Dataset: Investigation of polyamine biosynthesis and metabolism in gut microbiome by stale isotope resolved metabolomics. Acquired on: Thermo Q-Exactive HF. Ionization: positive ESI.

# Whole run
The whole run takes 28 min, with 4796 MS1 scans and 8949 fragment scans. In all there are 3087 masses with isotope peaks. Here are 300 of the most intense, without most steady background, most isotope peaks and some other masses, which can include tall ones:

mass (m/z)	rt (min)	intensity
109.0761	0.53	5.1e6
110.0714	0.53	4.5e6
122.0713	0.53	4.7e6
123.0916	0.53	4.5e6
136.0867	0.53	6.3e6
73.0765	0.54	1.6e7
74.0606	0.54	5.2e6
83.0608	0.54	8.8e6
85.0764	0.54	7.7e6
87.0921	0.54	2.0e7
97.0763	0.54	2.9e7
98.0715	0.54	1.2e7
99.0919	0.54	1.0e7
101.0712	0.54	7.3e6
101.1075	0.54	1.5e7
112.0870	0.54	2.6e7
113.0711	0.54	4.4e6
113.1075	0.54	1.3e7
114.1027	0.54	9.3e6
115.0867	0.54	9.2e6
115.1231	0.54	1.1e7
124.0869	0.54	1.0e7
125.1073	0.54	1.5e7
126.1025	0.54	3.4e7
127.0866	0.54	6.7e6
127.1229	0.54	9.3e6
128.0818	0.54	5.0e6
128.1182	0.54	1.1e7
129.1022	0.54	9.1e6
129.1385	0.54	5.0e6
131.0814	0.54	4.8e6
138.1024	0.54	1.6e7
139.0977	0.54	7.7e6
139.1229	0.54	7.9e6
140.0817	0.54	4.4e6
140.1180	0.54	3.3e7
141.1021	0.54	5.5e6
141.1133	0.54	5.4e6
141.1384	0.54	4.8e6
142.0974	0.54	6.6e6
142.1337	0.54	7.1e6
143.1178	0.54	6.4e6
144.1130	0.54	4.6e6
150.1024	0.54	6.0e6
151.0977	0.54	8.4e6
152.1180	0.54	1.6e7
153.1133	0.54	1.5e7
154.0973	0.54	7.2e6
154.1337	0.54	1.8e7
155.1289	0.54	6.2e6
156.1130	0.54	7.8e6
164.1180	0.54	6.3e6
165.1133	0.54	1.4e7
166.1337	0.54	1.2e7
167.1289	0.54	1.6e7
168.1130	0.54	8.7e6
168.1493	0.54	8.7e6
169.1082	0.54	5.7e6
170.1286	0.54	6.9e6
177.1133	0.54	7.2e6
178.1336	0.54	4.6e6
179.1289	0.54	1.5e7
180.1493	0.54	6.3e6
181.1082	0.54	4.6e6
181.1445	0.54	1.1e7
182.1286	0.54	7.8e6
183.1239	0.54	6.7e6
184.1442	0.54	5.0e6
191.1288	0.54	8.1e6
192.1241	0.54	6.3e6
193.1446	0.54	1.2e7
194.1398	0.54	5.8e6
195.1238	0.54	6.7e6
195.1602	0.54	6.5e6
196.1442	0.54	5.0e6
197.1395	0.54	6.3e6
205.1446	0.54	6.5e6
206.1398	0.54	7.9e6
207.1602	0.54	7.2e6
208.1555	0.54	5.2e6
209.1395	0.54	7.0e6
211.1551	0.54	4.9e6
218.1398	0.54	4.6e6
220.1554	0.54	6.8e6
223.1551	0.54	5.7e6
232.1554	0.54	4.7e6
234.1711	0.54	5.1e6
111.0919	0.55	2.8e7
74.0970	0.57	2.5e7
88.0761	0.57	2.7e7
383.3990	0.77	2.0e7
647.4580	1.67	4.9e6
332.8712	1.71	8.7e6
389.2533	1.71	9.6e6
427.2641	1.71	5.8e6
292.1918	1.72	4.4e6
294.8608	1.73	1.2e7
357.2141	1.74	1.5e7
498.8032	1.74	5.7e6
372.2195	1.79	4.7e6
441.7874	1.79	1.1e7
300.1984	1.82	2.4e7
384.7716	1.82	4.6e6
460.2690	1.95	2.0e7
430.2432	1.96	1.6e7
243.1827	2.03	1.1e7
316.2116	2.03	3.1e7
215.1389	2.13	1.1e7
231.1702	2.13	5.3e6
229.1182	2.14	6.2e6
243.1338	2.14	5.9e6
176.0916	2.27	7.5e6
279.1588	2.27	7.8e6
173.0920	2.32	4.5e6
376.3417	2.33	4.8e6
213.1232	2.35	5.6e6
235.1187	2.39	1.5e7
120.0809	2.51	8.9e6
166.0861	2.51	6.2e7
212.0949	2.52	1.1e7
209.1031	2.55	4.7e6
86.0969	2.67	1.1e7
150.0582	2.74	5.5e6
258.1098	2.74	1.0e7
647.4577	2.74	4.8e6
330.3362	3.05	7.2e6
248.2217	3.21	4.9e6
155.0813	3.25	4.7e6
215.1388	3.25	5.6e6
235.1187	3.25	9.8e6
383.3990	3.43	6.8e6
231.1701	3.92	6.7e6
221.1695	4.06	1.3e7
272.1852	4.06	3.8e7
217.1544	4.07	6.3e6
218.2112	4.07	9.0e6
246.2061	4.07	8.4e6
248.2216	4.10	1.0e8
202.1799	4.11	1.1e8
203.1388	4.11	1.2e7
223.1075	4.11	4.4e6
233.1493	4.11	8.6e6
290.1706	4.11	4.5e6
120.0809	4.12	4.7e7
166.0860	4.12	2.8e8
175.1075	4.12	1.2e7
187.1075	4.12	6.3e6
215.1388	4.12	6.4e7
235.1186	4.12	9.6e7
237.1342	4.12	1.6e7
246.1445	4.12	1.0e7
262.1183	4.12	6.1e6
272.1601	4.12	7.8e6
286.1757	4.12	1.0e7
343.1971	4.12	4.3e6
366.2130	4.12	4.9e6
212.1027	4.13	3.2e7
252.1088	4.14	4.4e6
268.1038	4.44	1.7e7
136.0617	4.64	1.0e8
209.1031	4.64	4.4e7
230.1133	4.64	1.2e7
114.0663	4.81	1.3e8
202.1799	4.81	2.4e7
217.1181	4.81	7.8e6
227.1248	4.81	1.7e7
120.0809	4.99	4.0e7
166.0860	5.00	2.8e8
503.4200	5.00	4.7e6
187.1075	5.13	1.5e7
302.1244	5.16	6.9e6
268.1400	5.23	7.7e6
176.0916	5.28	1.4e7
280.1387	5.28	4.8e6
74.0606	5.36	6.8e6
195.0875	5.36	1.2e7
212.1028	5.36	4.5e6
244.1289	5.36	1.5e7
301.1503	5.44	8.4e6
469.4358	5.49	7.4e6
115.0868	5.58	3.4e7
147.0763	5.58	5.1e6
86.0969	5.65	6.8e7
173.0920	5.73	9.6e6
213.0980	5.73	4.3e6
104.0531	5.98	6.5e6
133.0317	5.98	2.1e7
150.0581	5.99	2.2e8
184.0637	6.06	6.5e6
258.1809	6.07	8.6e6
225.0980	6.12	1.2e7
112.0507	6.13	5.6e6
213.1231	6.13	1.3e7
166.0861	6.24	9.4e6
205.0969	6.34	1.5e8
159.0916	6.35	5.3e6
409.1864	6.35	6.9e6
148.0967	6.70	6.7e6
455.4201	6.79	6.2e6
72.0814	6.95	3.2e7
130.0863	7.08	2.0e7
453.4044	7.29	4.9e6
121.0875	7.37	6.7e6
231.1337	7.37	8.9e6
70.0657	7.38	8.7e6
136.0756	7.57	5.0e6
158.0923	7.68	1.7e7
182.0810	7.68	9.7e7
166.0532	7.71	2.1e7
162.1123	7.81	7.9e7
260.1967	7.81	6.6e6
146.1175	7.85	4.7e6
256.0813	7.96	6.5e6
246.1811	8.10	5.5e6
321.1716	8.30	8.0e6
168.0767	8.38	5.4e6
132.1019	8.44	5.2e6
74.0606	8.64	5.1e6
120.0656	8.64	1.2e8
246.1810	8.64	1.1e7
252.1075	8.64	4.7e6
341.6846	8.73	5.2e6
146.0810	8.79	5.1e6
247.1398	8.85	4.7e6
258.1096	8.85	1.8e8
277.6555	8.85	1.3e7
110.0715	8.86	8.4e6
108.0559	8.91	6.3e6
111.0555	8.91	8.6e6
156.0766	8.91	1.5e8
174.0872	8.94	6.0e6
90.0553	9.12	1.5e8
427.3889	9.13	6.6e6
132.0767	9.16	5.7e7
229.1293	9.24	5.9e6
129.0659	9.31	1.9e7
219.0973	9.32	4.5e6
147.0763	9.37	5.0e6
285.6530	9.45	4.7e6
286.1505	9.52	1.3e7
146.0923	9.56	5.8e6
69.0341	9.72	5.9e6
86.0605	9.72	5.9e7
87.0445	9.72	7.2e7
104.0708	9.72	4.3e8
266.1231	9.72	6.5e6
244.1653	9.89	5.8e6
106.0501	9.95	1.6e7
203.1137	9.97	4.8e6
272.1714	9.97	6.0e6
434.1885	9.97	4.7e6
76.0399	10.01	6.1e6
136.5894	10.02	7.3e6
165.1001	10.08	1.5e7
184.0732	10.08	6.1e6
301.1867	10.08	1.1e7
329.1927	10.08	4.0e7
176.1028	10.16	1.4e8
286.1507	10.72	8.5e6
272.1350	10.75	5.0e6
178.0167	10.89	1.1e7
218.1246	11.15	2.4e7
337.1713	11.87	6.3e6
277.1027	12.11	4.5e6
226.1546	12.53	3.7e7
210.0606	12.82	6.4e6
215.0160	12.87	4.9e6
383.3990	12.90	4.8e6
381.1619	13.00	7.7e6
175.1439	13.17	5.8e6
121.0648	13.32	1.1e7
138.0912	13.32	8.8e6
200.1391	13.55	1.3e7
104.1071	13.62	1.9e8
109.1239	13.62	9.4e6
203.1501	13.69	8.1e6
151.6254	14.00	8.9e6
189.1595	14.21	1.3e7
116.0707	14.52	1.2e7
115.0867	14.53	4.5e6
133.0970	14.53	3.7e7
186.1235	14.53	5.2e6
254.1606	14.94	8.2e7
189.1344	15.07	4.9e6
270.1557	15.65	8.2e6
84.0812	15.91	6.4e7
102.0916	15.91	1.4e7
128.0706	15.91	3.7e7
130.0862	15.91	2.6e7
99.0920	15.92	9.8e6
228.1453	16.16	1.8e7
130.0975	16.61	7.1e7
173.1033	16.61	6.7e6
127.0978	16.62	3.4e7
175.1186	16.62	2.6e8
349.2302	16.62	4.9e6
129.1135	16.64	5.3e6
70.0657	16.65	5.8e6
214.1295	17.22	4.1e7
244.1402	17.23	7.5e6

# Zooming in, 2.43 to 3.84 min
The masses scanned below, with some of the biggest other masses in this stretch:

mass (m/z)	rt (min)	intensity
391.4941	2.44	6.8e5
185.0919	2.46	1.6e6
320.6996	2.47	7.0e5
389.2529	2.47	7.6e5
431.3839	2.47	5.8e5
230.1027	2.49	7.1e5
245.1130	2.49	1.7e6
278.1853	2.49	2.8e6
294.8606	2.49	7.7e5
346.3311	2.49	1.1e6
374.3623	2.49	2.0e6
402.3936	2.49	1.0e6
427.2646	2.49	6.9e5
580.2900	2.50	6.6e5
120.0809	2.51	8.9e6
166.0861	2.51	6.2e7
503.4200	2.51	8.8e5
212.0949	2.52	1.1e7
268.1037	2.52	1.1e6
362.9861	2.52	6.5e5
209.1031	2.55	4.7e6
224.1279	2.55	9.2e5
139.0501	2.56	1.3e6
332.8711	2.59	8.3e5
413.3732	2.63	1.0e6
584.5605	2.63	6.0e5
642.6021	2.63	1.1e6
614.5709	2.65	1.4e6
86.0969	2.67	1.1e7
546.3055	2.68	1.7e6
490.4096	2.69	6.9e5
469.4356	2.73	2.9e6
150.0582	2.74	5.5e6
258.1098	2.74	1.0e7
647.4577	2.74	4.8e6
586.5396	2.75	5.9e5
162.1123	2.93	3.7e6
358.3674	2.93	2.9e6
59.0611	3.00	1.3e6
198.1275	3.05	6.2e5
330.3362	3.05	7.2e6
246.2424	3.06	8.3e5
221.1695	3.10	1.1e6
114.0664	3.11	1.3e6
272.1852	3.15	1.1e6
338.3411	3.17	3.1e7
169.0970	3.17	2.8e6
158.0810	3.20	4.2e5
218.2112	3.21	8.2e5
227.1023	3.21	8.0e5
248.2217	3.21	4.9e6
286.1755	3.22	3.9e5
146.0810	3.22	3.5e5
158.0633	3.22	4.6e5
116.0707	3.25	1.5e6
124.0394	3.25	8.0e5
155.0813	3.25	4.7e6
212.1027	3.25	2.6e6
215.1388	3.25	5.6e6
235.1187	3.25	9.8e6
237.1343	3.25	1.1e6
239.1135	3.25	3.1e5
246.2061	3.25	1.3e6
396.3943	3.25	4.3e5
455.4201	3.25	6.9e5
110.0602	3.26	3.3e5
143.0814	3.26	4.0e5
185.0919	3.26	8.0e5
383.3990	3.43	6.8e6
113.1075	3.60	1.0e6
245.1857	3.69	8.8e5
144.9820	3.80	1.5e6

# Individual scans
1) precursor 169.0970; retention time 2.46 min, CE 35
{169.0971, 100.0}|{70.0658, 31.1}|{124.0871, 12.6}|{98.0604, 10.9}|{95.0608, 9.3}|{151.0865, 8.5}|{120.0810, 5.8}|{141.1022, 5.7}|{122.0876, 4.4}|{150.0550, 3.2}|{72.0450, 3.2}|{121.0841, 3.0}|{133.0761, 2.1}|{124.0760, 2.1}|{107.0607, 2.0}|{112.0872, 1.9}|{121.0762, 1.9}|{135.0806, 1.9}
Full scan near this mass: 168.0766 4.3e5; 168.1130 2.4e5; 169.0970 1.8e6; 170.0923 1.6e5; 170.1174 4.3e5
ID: [M+H]+ of C8H12N2O2; best candidate, uncertain: Cyclo(-Ala-Pro), CC1N=C(O)C2CCCN2C1=O. Estimated probability 0.63.
Annotated peaks:
- 70.0658 C4H8N+ loss of C4H5NO2
- 72.0450 C3H6NO+ loss of C5H7NO
- 95.0608 C5H7N2+ loss of C3H6O2
- 98.0604 C5H8NO+ loss of C3H5NO
- 107.0607 C6H7N2+ loss of C2H6O2
- 121.0762 C7H9N2+ loss of CH4O2
- 124.0760 C7H10NO+ loss of CH3NO
- 133.0761 C8H9N2+ loss of 2 H2O
- 141.1022 C7H13N2O+ loss of CO
- 151.0865 C8H11N2O+ loss of H2O
- 169.0971 C8H13N2O2+ precursor
Ranked candidates for C8H12N2O2 [M+H]+:
- Cyclo(-Ala-Pro), CC1N=C(O)C2CCCN2C1=O: 0.63
- N-prop-2-enoylpyrrolidine-2-carboxamide, C=CC(=O)NC(=O)C1CCCN1: 0.04
- something else: 0.33

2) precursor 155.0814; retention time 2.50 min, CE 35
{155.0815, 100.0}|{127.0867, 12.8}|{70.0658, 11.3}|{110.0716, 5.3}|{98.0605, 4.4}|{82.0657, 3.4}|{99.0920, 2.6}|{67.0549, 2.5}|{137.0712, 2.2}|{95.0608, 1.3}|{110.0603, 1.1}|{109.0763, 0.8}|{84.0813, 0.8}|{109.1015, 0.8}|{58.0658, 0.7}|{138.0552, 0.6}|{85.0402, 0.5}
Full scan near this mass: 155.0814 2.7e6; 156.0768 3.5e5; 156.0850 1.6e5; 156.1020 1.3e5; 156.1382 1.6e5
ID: [M+H]+ of C7H10N2O2; probably Cyclo-prolylglycine, O=C1NCC(=O)N2CCCC12 or a near isomer. Estimated probability 0.85.
Annotated peaks:
- 58.0658 C3H8N+ loss of C4H3NO2
- 67.0549 C5H7+ loss of C2H4N2O2
- 70.0658 C4H8N+ loss of C3H3NO2
- 82.0657 C5H8N+ loss of C2H3NO2
- 84.0813 C5H10N+ loss of C2HNO2
- 85.0402 C3H5N2O+ loss of C4H6O
- 95.0608 C5H7N2+ loss of C2H4O2
- 98.0605 C5H8NO+ loss of C2H3NO
- 99.0920 C5H11N2+ loss of C2O2
- 109.0763 C6H9N2+ loss of CH2O2
- 110.0603 C6H8NO+ loss of CH3NO
- 127.0867 C6H11N2O+ loss of CO
- 137.0712 C7H9N2O+ loss of H2O
- 138.0552 C7H8NO2+ loss of NH3
- 155.0815 C7H11N2O2+ precursor

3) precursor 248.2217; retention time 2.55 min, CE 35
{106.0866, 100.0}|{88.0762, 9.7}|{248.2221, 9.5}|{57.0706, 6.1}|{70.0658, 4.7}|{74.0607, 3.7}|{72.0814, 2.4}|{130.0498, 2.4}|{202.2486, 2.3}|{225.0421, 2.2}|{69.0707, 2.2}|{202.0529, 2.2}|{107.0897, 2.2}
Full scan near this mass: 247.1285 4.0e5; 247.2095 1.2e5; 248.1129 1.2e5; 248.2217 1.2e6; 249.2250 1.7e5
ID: C13H30NO3+; most likely C13H29NO3 as [M+H]+. No structure assigned. Estimated probability 0.80.
Annotated peaks:
- 57.0706 C4H9+ loss of C9H21NO3
- 70.0658 C4H8N+
- 88.0762 C4H10NO+ loss of C9H20O2
- 106.0866 C4H12NO2+ loss of C9H18O
- 248.2221 C13H30NO3+ precursor

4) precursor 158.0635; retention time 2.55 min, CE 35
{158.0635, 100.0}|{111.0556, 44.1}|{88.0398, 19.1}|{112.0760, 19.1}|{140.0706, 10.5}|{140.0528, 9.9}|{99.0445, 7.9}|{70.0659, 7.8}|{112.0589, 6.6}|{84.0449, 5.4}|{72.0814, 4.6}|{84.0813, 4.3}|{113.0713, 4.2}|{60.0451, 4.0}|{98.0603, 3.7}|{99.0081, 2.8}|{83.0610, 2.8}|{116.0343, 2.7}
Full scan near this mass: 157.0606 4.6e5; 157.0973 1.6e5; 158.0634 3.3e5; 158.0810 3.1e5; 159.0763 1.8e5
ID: C7H12NOS+; most likely C7H11NOS as [M+H]+. No structure assigned. The spectrum may be mixed.

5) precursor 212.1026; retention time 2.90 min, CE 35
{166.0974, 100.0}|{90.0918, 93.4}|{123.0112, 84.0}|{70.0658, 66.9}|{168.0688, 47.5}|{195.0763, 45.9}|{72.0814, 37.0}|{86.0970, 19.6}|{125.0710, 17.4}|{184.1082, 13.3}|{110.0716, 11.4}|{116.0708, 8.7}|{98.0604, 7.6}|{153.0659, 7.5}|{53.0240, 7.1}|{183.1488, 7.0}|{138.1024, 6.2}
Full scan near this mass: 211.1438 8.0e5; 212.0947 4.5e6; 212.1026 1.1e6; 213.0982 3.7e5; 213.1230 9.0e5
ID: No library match. No formula scored well. Mass differences fit NH3 to 195.0763, CH2O2 to 166.0974. Small ions: 166.0974 C8H12N3O+, 138.1024 C7H12N3+, 125.0710 C6H9N2O+, 116.0708 C5H10NO2+, 110.0716 C5H8N3+, 98.0604 C5H8NO+, 90.0918 C4H12NO+, 86.0970 C5H12N+, 72.0814 C4H10N+, 70.0658 C4H8N+. The spectrum may be mixed.

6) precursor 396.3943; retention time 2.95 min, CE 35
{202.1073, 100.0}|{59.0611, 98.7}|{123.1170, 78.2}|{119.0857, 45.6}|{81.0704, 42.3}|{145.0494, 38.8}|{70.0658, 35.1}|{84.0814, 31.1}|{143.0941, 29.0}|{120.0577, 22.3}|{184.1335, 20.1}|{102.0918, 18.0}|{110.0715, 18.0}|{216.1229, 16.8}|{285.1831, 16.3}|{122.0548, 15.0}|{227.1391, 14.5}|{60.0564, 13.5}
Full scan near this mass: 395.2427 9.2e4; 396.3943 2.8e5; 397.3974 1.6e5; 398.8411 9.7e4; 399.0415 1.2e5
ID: Tentative composition C24H50N3O+. Another ion of the same compound would help confirm this. Estimated probability 0.84.
Annotated peaks:
- 59.0611 C2H7N2+
- 70.0658 C4H8N+
- 81.0704 C6H9+
- 84.0814 C5H10N+
- 102.0918 C5H12NO+
- 110.0715 C5H8N3+
- 119.0857 C9H11+
- 120.0577 C8H8O+•
- 123.1170 C9H15+

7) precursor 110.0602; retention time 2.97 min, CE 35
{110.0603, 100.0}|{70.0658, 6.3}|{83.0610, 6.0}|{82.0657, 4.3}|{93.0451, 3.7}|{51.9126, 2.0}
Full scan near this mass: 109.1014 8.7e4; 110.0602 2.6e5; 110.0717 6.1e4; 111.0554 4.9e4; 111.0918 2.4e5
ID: Tentative composition C6H8NO+. Possibly formed in the source.

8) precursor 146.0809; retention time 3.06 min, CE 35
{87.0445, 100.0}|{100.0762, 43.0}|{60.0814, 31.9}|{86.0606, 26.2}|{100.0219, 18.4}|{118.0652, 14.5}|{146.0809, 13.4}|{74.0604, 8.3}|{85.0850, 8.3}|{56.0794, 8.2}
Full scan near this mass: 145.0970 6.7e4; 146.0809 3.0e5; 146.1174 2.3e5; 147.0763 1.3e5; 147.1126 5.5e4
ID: C6H12NO3+; most likely C6H11NO3 as [M+H]+. No structure assigned. Estimated probability 1.00.
Annotated peaks:
- 60.0814 C3H10N+ loss of C3H2O3
- 74.0604 C3H8NO+ loss of C3H4O2
- 86.0606 C4H8NO+ loss of C2H4O2
- 87.0445 C4H7O2+ loss of C2H5NO
- 100.0762 C5H10NO+ loss of CH2O2
- 146.0809 C6H12NO3+ precursor

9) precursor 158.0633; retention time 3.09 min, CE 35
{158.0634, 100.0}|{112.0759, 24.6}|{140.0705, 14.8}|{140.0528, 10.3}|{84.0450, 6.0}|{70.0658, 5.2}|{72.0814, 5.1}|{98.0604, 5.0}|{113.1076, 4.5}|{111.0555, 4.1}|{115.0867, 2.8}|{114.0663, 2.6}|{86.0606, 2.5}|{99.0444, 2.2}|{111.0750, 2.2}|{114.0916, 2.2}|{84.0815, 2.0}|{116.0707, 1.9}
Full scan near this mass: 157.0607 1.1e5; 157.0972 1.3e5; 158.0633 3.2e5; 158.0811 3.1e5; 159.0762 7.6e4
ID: C7H12NOS+; most likely C7H11NOS as [M+H]+. No structure assigned. Estimated probability 0.76. The spectrum may be mixed.
Annotated peaks:
- 70.0658 C4H8N+ loss of C3H4OS
- 72.0814 C4H10N+ loss of C3H2OS
- 84.0450 C4H6NO+ loss of C3H6S
- 84.0815 C5H10N+ loss of C2H2OS
- 86.0606 C4H8NO+ loss of C3H4S
- 98.0604 C5H8NO+ loss of C2H4S
- 112.0759 C6H10NO+ loss of CH2S
- 114.0916 C6H12NO+ loss of CS
- 140.0528 C7H10NS+ loss of H2O
- 158.0634 C7H12NOS+ precursor

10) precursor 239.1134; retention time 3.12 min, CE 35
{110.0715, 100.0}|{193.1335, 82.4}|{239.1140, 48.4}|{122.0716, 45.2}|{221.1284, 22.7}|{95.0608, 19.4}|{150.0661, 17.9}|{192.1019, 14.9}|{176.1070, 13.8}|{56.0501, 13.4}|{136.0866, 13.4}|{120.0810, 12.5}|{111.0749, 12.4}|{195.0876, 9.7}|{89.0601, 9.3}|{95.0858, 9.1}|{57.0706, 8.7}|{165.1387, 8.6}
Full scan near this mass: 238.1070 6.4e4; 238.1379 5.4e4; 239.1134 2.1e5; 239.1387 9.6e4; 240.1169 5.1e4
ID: Tentative composition C10H15N4O3+. Estimated probability 0.77.
Annotated peaks:
- 56.0501 C3H6N+ loss of C7H9N3O3
- 57.0706 C4H9+ loss of C6H6N4O3
- 89.0601 C4H9O2+ loss of C6H6N4O
- 95.0608 C5H7N2+ loss of C5H8N2O3
- 95.0858 C7H11+ loss of C3H4N4O3
- 110.0715 C5H8N3+ loss of C5H7NO3
- 120.0810 C8H10N+ loss of C2H5N3O3
- 122.0716 C6H8N3+ loss of C4H7NO3
- 136.0866 C7H10N3+ loss of C3H5NO3
- 150.0661 C7H8N3O+ loss of C3H7NO2
- 176.1070 C9H12N4+•
- 192.1019 C9H12N4O+•
- 195.0876 C8H11N4O2+ loss of C2H4O
- 239.1140 C10H15N4O3+ precursor

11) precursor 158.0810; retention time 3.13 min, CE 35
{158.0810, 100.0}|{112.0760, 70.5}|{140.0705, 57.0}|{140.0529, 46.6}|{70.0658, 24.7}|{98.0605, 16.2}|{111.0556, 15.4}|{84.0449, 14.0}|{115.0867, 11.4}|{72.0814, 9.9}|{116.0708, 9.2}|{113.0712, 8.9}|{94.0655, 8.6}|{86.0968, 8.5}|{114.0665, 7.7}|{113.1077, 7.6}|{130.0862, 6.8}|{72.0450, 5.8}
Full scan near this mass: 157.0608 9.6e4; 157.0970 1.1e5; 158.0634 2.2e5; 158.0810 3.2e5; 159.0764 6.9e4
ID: Ion formula C7H12NO3+; adduct and structure open. Estimated probability 1.00.
Annotated peaks:
- 70.0658 C4H8N+ loss of C3H4O3
- 72.0450 C3H6NO+ loss of C4H6O2
- 72.0814 C4H10N+ loss of C3H2O3
- 84.0449 C4H6NO+ loss of C3H6O2
- 86.0968 C5H12N+ loss of C2O3
- 94.0655 C6H8N+ loss of CH2O2 + H2O
- 98.0605 C5H8NO+ loss of C2H4O2
- 112.0760 C6H10NO+ loss of CH2O2
- 116.0708 C5H10NO2+ loss of C2H2O
- 130.0862 C6H12NO2+ loss of CO
- 140.0705 C7H10NO2+ loss of H2O
- 158.0810 C7H12NO3+ precursor
Ranked candidates for C7H11NO3 [M+H]+:
- N-acetylproline, CC(=O)N1CCCC1C(=O)O: 0.26
- 1,2-dihydroxy-1,2,5,6,7,8-hexahydropyrrolizin-3-one, O=C1C(O)C(O)C2CCCN12: 0.05
- something else: 0.69

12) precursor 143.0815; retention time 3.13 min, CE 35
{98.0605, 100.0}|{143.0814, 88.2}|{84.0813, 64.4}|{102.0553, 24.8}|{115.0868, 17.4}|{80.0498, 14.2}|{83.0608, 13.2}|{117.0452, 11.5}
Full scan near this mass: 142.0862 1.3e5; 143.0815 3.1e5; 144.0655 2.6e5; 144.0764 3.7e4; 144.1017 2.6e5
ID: Ion formula C6H11N2O2+; adduct and structure open. Estimated probability 1.00.
Annotated peaks:
- 80.0498 C5H6N+ loss of CH5NO2
- 83.0608 C4H7N2+ loss of C2H4O2
- 84.0813 C5H10N+ loss of CHNO2
- 98.0605 C5H8NO+ loss of CH3NO
- 102.0553 C4H8NO2+ loss of C2H3N
- 115.0868 C5H11N2O+ loss of CO
- 143.0814 C6H11N2O2+ precursor

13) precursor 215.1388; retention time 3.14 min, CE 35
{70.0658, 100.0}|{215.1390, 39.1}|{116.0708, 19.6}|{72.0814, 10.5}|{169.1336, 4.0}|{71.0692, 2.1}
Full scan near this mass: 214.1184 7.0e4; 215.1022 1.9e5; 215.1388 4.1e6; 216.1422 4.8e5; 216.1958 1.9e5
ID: Putatively H-Pro-Val-OH (C10H18N2O3, [M+H]+): CC(C)C(NC(=O)C1CCCN1)C(=O)O.
Annotated peaks:
- 70.0658 C4H8N+ pyrrolinium (proline/pyrrolidine immonium)
- 72.0814 C4H10N+ valine immonium
- 116.0708 C5H10NO2+ (piece *NC(C(=O)O)C(C)C)
- 169.1336 C9H17N2O+ loss of CH2O2
- 215.1390 C10H19N2O3+ precursor

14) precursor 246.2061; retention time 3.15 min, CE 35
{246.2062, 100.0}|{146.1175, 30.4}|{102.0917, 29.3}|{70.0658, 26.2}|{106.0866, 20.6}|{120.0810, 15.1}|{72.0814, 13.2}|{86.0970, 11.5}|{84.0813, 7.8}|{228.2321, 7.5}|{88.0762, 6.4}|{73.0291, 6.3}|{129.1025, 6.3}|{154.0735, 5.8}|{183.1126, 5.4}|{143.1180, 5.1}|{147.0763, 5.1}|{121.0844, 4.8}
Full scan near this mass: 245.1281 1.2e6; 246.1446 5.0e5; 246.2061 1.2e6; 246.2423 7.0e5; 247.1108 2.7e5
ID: Ion formula C13H28NO3+; adduct and structure open. Estimated probability 0.99.
Annotated peaks:
- 70.0658 C4H8N+ loss of C9H20O3
- 72.0814 C4H10N+ loss of C9H18O3
- 73.0291 C3H5O2+ loss of C10H23NO
- 84.0813 C5H10N+ loss of C8H18O3
- 86.0970 C5H12N+ loss of C8H16O3
- 88.0762 C4H10NO+ loss of C9H18O2
- 102.0917 C5H12NO+ loss of C8H16O2
- 106.0866 C4H12NO2+ loss of C9H16O
- 120.0810 C8H10N+
- 146.1175 C7H16NO2+ loss of C6H12O
- 246.2062 C13H28NO3+ precursor

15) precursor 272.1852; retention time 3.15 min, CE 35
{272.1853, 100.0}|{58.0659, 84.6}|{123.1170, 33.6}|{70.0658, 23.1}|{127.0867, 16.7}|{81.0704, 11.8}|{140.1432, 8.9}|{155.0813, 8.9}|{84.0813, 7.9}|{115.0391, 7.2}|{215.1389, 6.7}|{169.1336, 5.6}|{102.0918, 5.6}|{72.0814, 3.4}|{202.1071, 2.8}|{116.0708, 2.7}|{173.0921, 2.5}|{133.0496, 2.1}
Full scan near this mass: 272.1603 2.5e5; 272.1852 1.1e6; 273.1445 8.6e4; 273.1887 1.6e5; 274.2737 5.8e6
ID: C14H26NO4+; most likely C14H25NO4 as [M+H]+. No structure assigned. Estimated probability 0.97.
Annotated peaks:
- 58.0659 C3H8N+
- 70.0658 C4H8N+
- 81.0704 C6H9+ loss of C8H17NO4
- 84.0813 C5H10N+ loss of C9H16O4
- 102.0918 C5H12NO+ loss of C9H14O3
- 115.0391 C5H7O3+ loss of C9H19NO
- 123.1170 C9H15+ loss of C5H11NO4
- 140.1432 C9H18N+ loss of C5H8O4
- 272.1853 C14H26NO4+ precursor
Ranked candidates for C14H25NO4 [M+H]+:
- CC1(C)CC(OC(=O)CCCC(=O)O)CC(C)(C)N1: 0.41
- COC(=O)CCC(=O)OC1CC(C)(C)NC(C)(C)C1: 0.22
- CC(CC(=O)OC1CC(C)(C)NC(C)(C)C1)C(=O)O: 0.06
- something else: 0.31

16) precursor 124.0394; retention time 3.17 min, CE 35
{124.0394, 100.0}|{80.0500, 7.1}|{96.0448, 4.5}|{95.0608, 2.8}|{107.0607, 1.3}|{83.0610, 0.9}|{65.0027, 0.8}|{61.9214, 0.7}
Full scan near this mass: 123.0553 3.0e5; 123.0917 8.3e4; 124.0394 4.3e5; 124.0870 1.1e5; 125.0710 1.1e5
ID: [M+H]+ of C6H5NO2; best candidate, uncertain: nicotinic acid, O=C(O)c1cccnc1. Estimated probability 0.57.
Annotated peaks:
- 65.0027 C4HO+ loss of C2H5NO
- 80.0500 C5H6N+ loss of CO2
- 96.0448 C5H6NO+ loss of CO
- 124.0394 C6H6NO2+ precursor
Ranked candidates for C6H5NO2 [M+H]+:
- nicotinic acid, O=C(O)c1cccnc1: 0.57
- Isonicotinic acid, O=C(O)c1ccncc1: 0.16
- 1H-azepine-2,5-dione, O=c1cc[nH]c(=O)cc1: 0.03
- something else: 0.24

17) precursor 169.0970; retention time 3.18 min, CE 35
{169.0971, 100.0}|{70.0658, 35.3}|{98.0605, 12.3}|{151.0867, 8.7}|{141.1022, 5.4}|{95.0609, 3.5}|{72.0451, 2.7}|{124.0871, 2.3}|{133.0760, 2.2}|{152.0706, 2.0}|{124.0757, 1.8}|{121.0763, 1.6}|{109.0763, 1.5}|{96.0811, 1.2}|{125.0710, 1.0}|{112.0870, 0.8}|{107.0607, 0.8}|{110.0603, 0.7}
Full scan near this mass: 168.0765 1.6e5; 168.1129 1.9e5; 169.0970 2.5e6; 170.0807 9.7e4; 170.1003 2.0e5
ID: [M+H]+ of C8H12N2O2; best candidate, uncertain: Cyclo(-Ala-Pro), CC1N=C(O)C2CCCN2C1=O. Estimated probability 0.67.
Annotated peaks:
- 70.0658 C4H8N+ loss of C4H5NO2
- 72.0451 C3H6NO+ loss of C5H7NO
- 95.0609 C5H7N2+ loss of C3H6O2
- 98.0605 C5H8NO+ loss of C3H5NO
- 109.0763 C6H9N2+ loss of C2H4O2
- 121.0763 C7H9N2+ loss of CH4O2
- 124.0757 C7H10NO+ loss of CH3NO
- 133.0760 C8H9N2+ loss of 2 H2O
- 141.1022 C7H13N2O+ loss of CO
- 151.0867 C8H11N2O+ loss of H2O
- 152.0706 C8H10NO2+ loss of NH3
- 169.0971 C8H13N2O2+ precursor
Ranked candidates for C8H12N2O2 [M+H]+:
- Cyclo(-Ala-Pro), CC1N=C(O)C2CCCN2C1=O: 0.67
- N-prop-2-enoylpyrrolidine-2-carboxamide, C=CC(=O)NC(=O)C1CCCN1: 0.04
- something else: 0.29

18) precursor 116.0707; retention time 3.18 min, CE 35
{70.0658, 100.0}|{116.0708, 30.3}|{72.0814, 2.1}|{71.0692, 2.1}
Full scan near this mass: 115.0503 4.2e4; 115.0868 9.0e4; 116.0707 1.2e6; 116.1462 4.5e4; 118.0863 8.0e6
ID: Tentatively Proline, O=C(O)C1CCCN1 or a related isomer (C5H9NO2, [M+H]+). Estimated probability 0.52. Class: Carboxylic acids and derivatives.
Annotated peaks:
- 70.0658 C4H8N+ loss of CH2O2
- 116.0708 C5H10NO2+ precursor
Ranked candidates for C5H9NO2 [M+H]+:
- Proline, O=C(O)C1CCCN1: 0.22
- something else: 0.78

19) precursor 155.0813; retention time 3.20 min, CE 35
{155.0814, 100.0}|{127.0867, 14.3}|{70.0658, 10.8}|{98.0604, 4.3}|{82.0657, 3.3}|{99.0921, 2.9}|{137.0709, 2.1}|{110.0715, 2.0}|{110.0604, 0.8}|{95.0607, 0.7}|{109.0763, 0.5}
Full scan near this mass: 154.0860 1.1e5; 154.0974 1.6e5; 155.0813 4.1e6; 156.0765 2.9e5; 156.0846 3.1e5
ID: Ion formula C7H11N2O2+; adduct and structure open. Possibly formed in the source. Estimated probability 1.00.
Annotated peaks:
- 70.0658 C4H8N+ loss of C3H3NO2
- 82.0657 C5H8N+ loss of C2H3NO2
- 95.0607 C5H7N2+ loss of C2H4O2
- 98.0604 C5H8NO+ loss of C2H3NO
- 99.0921 C5H11N2+ loss of C2O2
- 110.0604 C6H8NO+ loss of CH3NO
- 127.0867 C6H11N2O+ loss of CO
- 137.0709 C7H9N2O+ loss of H2O
- 155.0814 C7H11N2O2+ precursor

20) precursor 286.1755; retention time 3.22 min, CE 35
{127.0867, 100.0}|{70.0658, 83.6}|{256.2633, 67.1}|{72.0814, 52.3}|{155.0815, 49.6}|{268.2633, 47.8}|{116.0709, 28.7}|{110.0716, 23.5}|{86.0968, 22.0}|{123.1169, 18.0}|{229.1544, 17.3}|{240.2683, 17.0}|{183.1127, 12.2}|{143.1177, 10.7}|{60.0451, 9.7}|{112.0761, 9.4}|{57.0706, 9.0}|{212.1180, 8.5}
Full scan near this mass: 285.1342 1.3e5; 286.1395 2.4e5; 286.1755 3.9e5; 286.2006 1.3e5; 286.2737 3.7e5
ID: C13H24N3O4+; most likely C13H23N3O4 as [M+H]+. No structure assigned. Estimated probability 0.94.
Annotated peaks:
- 57.0706 C4H9+
- 60.0451 C2H6NO+
- 70.0658 C4H8N+
- 72.0814 C4H10N+
- 86.0968 C5H12N+
- 110.0716 C5H8N3+ loss of C8H16O4
- 112.0761 C6H10NO+ loss of C7H14N2O3
- 116.0709 C5H10NO2+ loss of C8H14N2O2
- 123.1169 C9H15+ loss of C4H9N3O4
- 127.0867 C6H11N2O+ loss of C7H13NO3
- 143.1177 C7H15N2O+ loss of C6H9NO3
- 155.0815 C7H11N2O2+ loss of C6H13NO2
- 183.1127 C9H15N2O2+ loss of C4H9NO2
- 229.1544 C11H21N2O3+ loss of C2H3NO

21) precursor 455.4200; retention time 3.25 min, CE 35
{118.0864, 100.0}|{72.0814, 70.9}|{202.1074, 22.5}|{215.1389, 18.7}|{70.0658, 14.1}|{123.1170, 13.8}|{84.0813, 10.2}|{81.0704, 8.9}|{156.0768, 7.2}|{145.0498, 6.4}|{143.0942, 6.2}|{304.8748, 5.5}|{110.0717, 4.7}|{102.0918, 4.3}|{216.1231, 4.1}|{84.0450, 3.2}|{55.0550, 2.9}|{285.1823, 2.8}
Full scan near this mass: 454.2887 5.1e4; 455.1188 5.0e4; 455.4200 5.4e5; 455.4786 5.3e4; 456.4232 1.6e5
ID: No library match. Formula candidates: C27H55N2O3+ 0.67. If right, neutral C27H54N2O3, [M+H]+. If C27H55N2O3+: fragment formulas: 215.1389 C10H19N2O3+, 123.1170 C9H15+, 118.0864 C5H12NO2+, 102.0918 C5H12NO+, 84.0813 C5H10N+, 81.0704 C6H9+, 72.0814 C4H10N+, 70.0658 C4H8N+.

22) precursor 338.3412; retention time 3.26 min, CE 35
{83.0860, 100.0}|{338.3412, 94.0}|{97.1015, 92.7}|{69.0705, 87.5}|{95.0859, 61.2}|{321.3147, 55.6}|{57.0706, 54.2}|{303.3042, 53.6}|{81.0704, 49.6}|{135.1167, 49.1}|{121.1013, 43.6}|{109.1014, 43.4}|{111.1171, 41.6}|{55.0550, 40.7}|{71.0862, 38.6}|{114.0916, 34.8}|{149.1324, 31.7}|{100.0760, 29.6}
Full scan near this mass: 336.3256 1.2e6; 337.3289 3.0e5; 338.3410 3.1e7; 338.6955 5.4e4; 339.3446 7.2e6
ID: Ion formula C22H44NO+; adduct and structure open. Estimated probability 1.00. Class: Fatty Acyls. Possibly formed in the source.
Annotated peaks:
- 55.0550 C4H7+
- 57.0706 C4H9+
- 69.0705 C5H9+
- 71.0862 C5H11+
- 81.0704 C6H9+
- 83.0860 C6H11+
- 95.0859 C7H11+
- 97.1015 C7H13+
- 100.0760 C5H10NO+
- 109.1014 C8H13+
- 111.1171 C8H15+
- 114.0916 C6H12NO+
- 121.1013 C9H13+
- 135.1167 C10H15+
- 149.1324 C11H17+
- 303.3042 C22H39+ loss of H2O + NH3
- 321.3147 C22H41O+ loss of NH3
- 338.3412 C22H44NO+ precursor

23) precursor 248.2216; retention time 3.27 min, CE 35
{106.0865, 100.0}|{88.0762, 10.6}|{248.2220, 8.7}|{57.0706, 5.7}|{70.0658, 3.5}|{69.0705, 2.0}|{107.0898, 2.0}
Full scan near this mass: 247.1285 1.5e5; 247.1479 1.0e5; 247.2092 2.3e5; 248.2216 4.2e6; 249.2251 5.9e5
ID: Ion formula C13H30NO3+; adduct and structure open. Estimated probability 0.99.
Annotated peaks:
- 57.0706 C4H9+ loss of C9H21NO3
- 88.0762 C4H10NO+ loss of C9H20O2
- 106.0865 C4H12NO2+ loss of C9H18O
- 248.2220 C13H30NO3+ precursor

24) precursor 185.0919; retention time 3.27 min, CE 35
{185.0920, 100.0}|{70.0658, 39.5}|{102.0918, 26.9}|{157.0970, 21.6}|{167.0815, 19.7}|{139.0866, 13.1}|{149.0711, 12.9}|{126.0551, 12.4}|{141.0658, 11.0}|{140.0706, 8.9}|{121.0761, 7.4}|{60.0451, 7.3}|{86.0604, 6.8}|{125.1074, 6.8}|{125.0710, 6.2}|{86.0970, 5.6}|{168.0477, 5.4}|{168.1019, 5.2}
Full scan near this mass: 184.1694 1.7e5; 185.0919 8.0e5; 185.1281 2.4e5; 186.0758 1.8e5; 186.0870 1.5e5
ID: Ion formula C8H13N2O3+; adduct and structure open. Estimated probability 0.99.
Annotated peaks:
- 60.0451 C2H6NO+ loss of C6H7NO2
- 70.0658 C4H8N+ loss of C4H5NO3
- 86.0604 C4H8NO+ loss of C4H5NO2
- 86.0970 C5H12N+ loss of C3HNO3
- 102.0918 C5H12NO+ loss of C3HNO2
- 121.0761 C7H9N2+ loss of CH2O2 + H2O
- 125.0710 C6H9N2O+ loss of C2H4O2
- 126.0551 C6H8NO2+ loss of C2H5NO
- 139.0866 C7H11N2O+ loss of CH2O2
- 140.0706 C7H10NO2+ loss of CH3NO
- 141.0658 C6H9N2O2+ loss of C2H4O
- 149.0711 C8H9N2O+ loss of 2 H2O
- 157.0970 C7H13N2O2+ loss of CO
- 167.0815 C8H11N2O2+ loss of H2O
- 185.0920 C8H13N2O3+ precursor

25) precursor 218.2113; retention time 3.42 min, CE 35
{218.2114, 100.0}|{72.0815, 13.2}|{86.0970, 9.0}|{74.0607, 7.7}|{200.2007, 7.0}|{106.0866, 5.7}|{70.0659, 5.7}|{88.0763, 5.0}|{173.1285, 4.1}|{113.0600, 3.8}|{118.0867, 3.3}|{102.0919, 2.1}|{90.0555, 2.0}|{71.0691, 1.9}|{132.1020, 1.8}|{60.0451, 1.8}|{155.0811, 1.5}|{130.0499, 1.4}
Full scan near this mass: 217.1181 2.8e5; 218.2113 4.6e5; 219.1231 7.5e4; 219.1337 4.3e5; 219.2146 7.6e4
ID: Ion formula C12H28NO2+; adduct and structure open. Estimated probability 0.99.
Annotated peaks:
- 60.0451 C2H6NO+ loss of C10H22O
- 70.0659 C4H8N+
- 72.0815 C4H10N+ loss of C8H18O2
- 74.0607 C3H8NO+ loss of C9H20O
- 86.0970 C5H12N+ loss of C7H16O2
- 88.0763 C4H10NO+ loss of C8H18O
- 90.0555 C3H8NO2+ loss of C9H20
- 102.0919 C5H12NO+ loss of C7H16O
- 106.0866 C4H12NO2+ loss of C8H16
- 118.0867 C5H12NO2+ loss of C7H16
- 132.1020 C6H14NO2+ loss of C6H14
- 200.2007 C12H26NO+ loss of H2O
- 218.2114 C12H28NO2+ precursor

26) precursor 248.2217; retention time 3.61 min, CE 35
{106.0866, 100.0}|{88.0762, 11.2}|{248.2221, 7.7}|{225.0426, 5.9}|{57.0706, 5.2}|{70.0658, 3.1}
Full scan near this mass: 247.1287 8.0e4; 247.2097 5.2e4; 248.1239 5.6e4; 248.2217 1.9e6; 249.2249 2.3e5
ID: Ion formula C13H30NO3+; adduct and structure open. Estimated probability 0.99.
Annotated peaks:
- 57.0706 C4H9+ loss of C9H21NO3
- 88.0762 C4H10NO+ loss of C9H20O2
- 106.0866 C4H12NO2+ loss of C9H18O
- 248.2221 C13H30NO3+ precursor

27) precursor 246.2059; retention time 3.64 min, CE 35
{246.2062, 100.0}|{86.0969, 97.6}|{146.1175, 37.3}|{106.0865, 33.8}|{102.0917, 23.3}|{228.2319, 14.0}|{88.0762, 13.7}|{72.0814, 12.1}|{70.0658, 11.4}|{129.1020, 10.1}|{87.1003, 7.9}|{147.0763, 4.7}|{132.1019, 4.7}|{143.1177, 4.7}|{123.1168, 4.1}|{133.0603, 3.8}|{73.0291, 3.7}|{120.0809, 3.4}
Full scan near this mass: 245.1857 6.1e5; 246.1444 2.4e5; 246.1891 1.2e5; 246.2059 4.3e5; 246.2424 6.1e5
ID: Ion formula C13H28NO3+; adduct and structure open. Estimated probability 0.92.
Annotated peaks:
- 70.0658 C4H8N+ loss of C9H20O3
- 72.0814 C4H10N+ loss of C9H18O3
- 86.0969 C5H12N+ loss of C8H16O3
- 88.0762 C4H10NO+ loss of C9H18O2
- 102.0917 C5H12NO+ loss of C8H16O2
- 106.0865 C4H12NO2+ loss of C9H16O
- 123.1168 C9H15+
- 132.1019 C6H14NO2+ loss of C7H14O
- 146.1175 C7H16NO2+ loss of C6H12O
- 246.2062 C13H28NO3+ precursor

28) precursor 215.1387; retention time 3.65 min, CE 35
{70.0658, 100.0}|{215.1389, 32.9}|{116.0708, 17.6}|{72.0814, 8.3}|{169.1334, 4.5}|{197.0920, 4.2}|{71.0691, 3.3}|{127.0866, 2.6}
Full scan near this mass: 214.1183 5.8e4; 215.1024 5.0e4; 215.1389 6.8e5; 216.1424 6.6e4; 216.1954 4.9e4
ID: Ion formula C10H19N2O3+; adduct and structure open. Estimated probability 1.00.
Annotated peaks:
- 70.0658 C4H8N+ loss of C6H11NO3
- 72.0814 C4H10N+ loss of C6H9NO3
- 116.0708 C5H10NO2+ loss of C5H9NO
- 169.1334 C9H17N2O+ loss of CH2O2
- 215.1389 C10H19N2O3+ precursor

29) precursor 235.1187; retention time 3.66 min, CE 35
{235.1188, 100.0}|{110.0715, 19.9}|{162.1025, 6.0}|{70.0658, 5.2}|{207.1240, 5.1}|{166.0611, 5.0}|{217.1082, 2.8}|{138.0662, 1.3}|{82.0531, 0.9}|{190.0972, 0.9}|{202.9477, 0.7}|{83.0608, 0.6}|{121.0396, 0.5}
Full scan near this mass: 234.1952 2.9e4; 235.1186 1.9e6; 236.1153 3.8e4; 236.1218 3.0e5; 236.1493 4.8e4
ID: Level 2: Cyclo(his-pro) | C11H14N4O2 | [M+H]+ | O=C1NC(Cc2cnc[nH]2)C(=O)N2CCCC12.
Annotated peaks:
- 70.0658 C4H8N+ loss of C7H7N3O2
- 110.0715 C5H8N3+ loss of C6H7NO2
- 138.0662 C6H8N3O+ loss of C5H7NO
- 162.1025 C9H12N3+ loss of C2H3NO2
- 166.0611 C7H8N3O2+ loss of C4H7N
- 190.0972 C10H12N3O+ loss of CH3NO
- 207.1240 C10H15N4O+ loss of CO
- 217.1082 C11H13N4O+ loss of H2O
- 235.1188 C11H15N4O2+ precursor

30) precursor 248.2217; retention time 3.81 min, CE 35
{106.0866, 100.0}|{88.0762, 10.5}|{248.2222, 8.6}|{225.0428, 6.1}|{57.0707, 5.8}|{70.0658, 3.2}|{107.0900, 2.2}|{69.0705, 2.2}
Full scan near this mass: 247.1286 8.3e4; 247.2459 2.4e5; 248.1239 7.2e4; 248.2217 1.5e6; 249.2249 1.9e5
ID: Ion formula C13H30NO3+; adduct and structure open. Estimated probability 0.99.
Annotated peaks:
- 57.0707 C4H9+ loss of C9H21NO3
- 88.0762 C4H10NO+ loss of C9H20O2
- 106.0866 C4H12NO2+ loss of C9H18O
- 248.2222 C13H30NO3+ precursor

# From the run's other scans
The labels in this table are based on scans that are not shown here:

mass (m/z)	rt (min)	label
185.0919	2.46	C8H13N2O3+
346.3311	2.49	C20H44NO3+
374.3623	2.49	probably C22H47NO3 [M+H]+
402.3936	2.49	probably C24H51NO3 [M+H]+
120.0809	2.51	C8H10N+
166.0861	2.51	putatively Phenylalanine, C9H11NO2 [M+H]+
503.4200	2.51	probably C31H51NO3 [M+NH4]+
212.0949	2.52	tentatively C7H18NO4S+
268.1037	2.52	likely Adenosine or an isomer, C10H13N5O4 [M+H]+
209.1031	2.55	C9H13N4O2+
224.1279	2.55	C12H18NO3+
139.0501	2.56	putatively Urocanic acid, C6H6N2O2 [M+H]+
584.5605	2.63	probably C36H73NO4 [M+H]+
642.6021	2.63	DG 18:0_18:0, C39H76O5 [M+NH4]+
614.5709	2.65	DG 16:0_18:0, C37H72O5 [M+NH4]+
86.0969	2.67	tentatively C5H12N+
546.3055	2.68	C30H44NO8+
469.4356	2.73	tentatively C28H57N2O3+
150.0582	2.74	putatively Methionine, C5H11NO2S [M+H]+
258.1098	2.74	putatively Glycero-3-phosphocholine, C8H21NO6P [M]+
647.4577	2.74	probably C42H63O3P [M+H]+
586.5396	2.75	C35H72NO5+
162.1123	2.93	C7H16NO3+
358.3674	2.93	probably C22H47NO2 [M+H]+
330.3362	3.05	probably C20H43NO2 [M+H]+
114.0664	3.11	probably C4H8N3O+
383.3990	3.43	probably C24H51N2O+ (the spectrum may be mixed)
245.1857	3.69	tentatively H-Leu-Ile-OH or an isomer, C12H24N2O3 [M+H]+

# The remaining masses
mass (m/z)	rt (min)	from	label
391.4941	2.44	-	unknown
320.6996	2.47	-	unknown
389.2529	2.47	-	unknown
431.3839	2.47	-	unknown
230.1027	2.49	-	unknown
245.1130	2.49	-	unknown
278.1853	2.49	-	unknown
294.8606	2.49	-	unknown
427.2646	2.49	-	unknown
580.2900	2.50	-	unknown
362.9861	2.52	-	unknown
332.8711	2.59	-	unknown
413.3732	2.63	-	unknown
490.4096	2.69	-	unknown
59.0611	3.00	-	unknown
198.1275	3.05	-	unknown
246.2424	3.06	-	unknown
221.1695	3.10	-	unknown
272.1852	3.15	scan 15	probably C14H25NO4 [M+H]+
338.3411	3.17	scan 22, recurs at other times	C22H44NO+ (perhaps background, or a peak's tail)
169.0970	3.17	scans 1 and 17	tentatively Cyclo(-Ala-Pro), C8H12N2O2 [M+H]+
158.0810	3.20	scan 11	C7H12NO3+
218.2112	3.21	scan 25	C12H28NO2+
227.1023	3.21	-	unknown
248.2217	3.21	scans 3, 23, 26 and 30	probably C13H29NO3 [M+H]+
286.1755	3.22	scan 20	probably C13H23N3O4 [M+H]+
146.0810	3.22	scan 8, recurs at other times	probably C6H11NO3 [M+H]+ (perhaps background, or a peak's tail)
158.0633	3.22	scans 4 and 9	probably C7H11NOS [M+H]+ (the spectrum may be mixed)
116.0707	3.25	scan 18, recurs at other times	tentatively Proline or an isomer, C5H9NO2 [M+H]+ (perhaps background, or a peak's tail)
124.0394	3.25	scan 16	tentatively nicotinic acid, C6H5NO2 [M+H]+
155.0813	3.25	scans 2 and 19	likely Cyclo-prolylglycine or an isomer, C7H10N2O2 [M+H]+
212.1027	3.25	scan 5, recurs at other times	unknown (perhaps background, or a peak's tail)
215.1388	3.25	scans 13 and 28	putatively H-Pro-Val-OH, C10H18N2O3 [M+H]+
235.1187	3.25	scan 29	putatively Cyclo(his-pro), C11H14N4O2 [M+H]+
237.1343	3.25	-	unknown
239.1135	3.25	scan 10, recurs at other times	tentatively C10H15N4O3+ (perhaps background, or a peak's tail)
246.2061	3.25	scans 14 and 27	C13H28NO3+
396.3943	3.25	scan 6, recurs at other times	tentatively C24H50N3O+ (perhaps background, or a peak's tail)
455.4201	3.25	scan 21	unknown
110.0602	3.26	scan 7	tentatively C6H8NO+
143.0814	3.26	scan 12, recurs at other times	C6H11N2O2+ (perhaps background, or a peak's tail)
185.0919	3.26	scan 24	C8H13N2O3+
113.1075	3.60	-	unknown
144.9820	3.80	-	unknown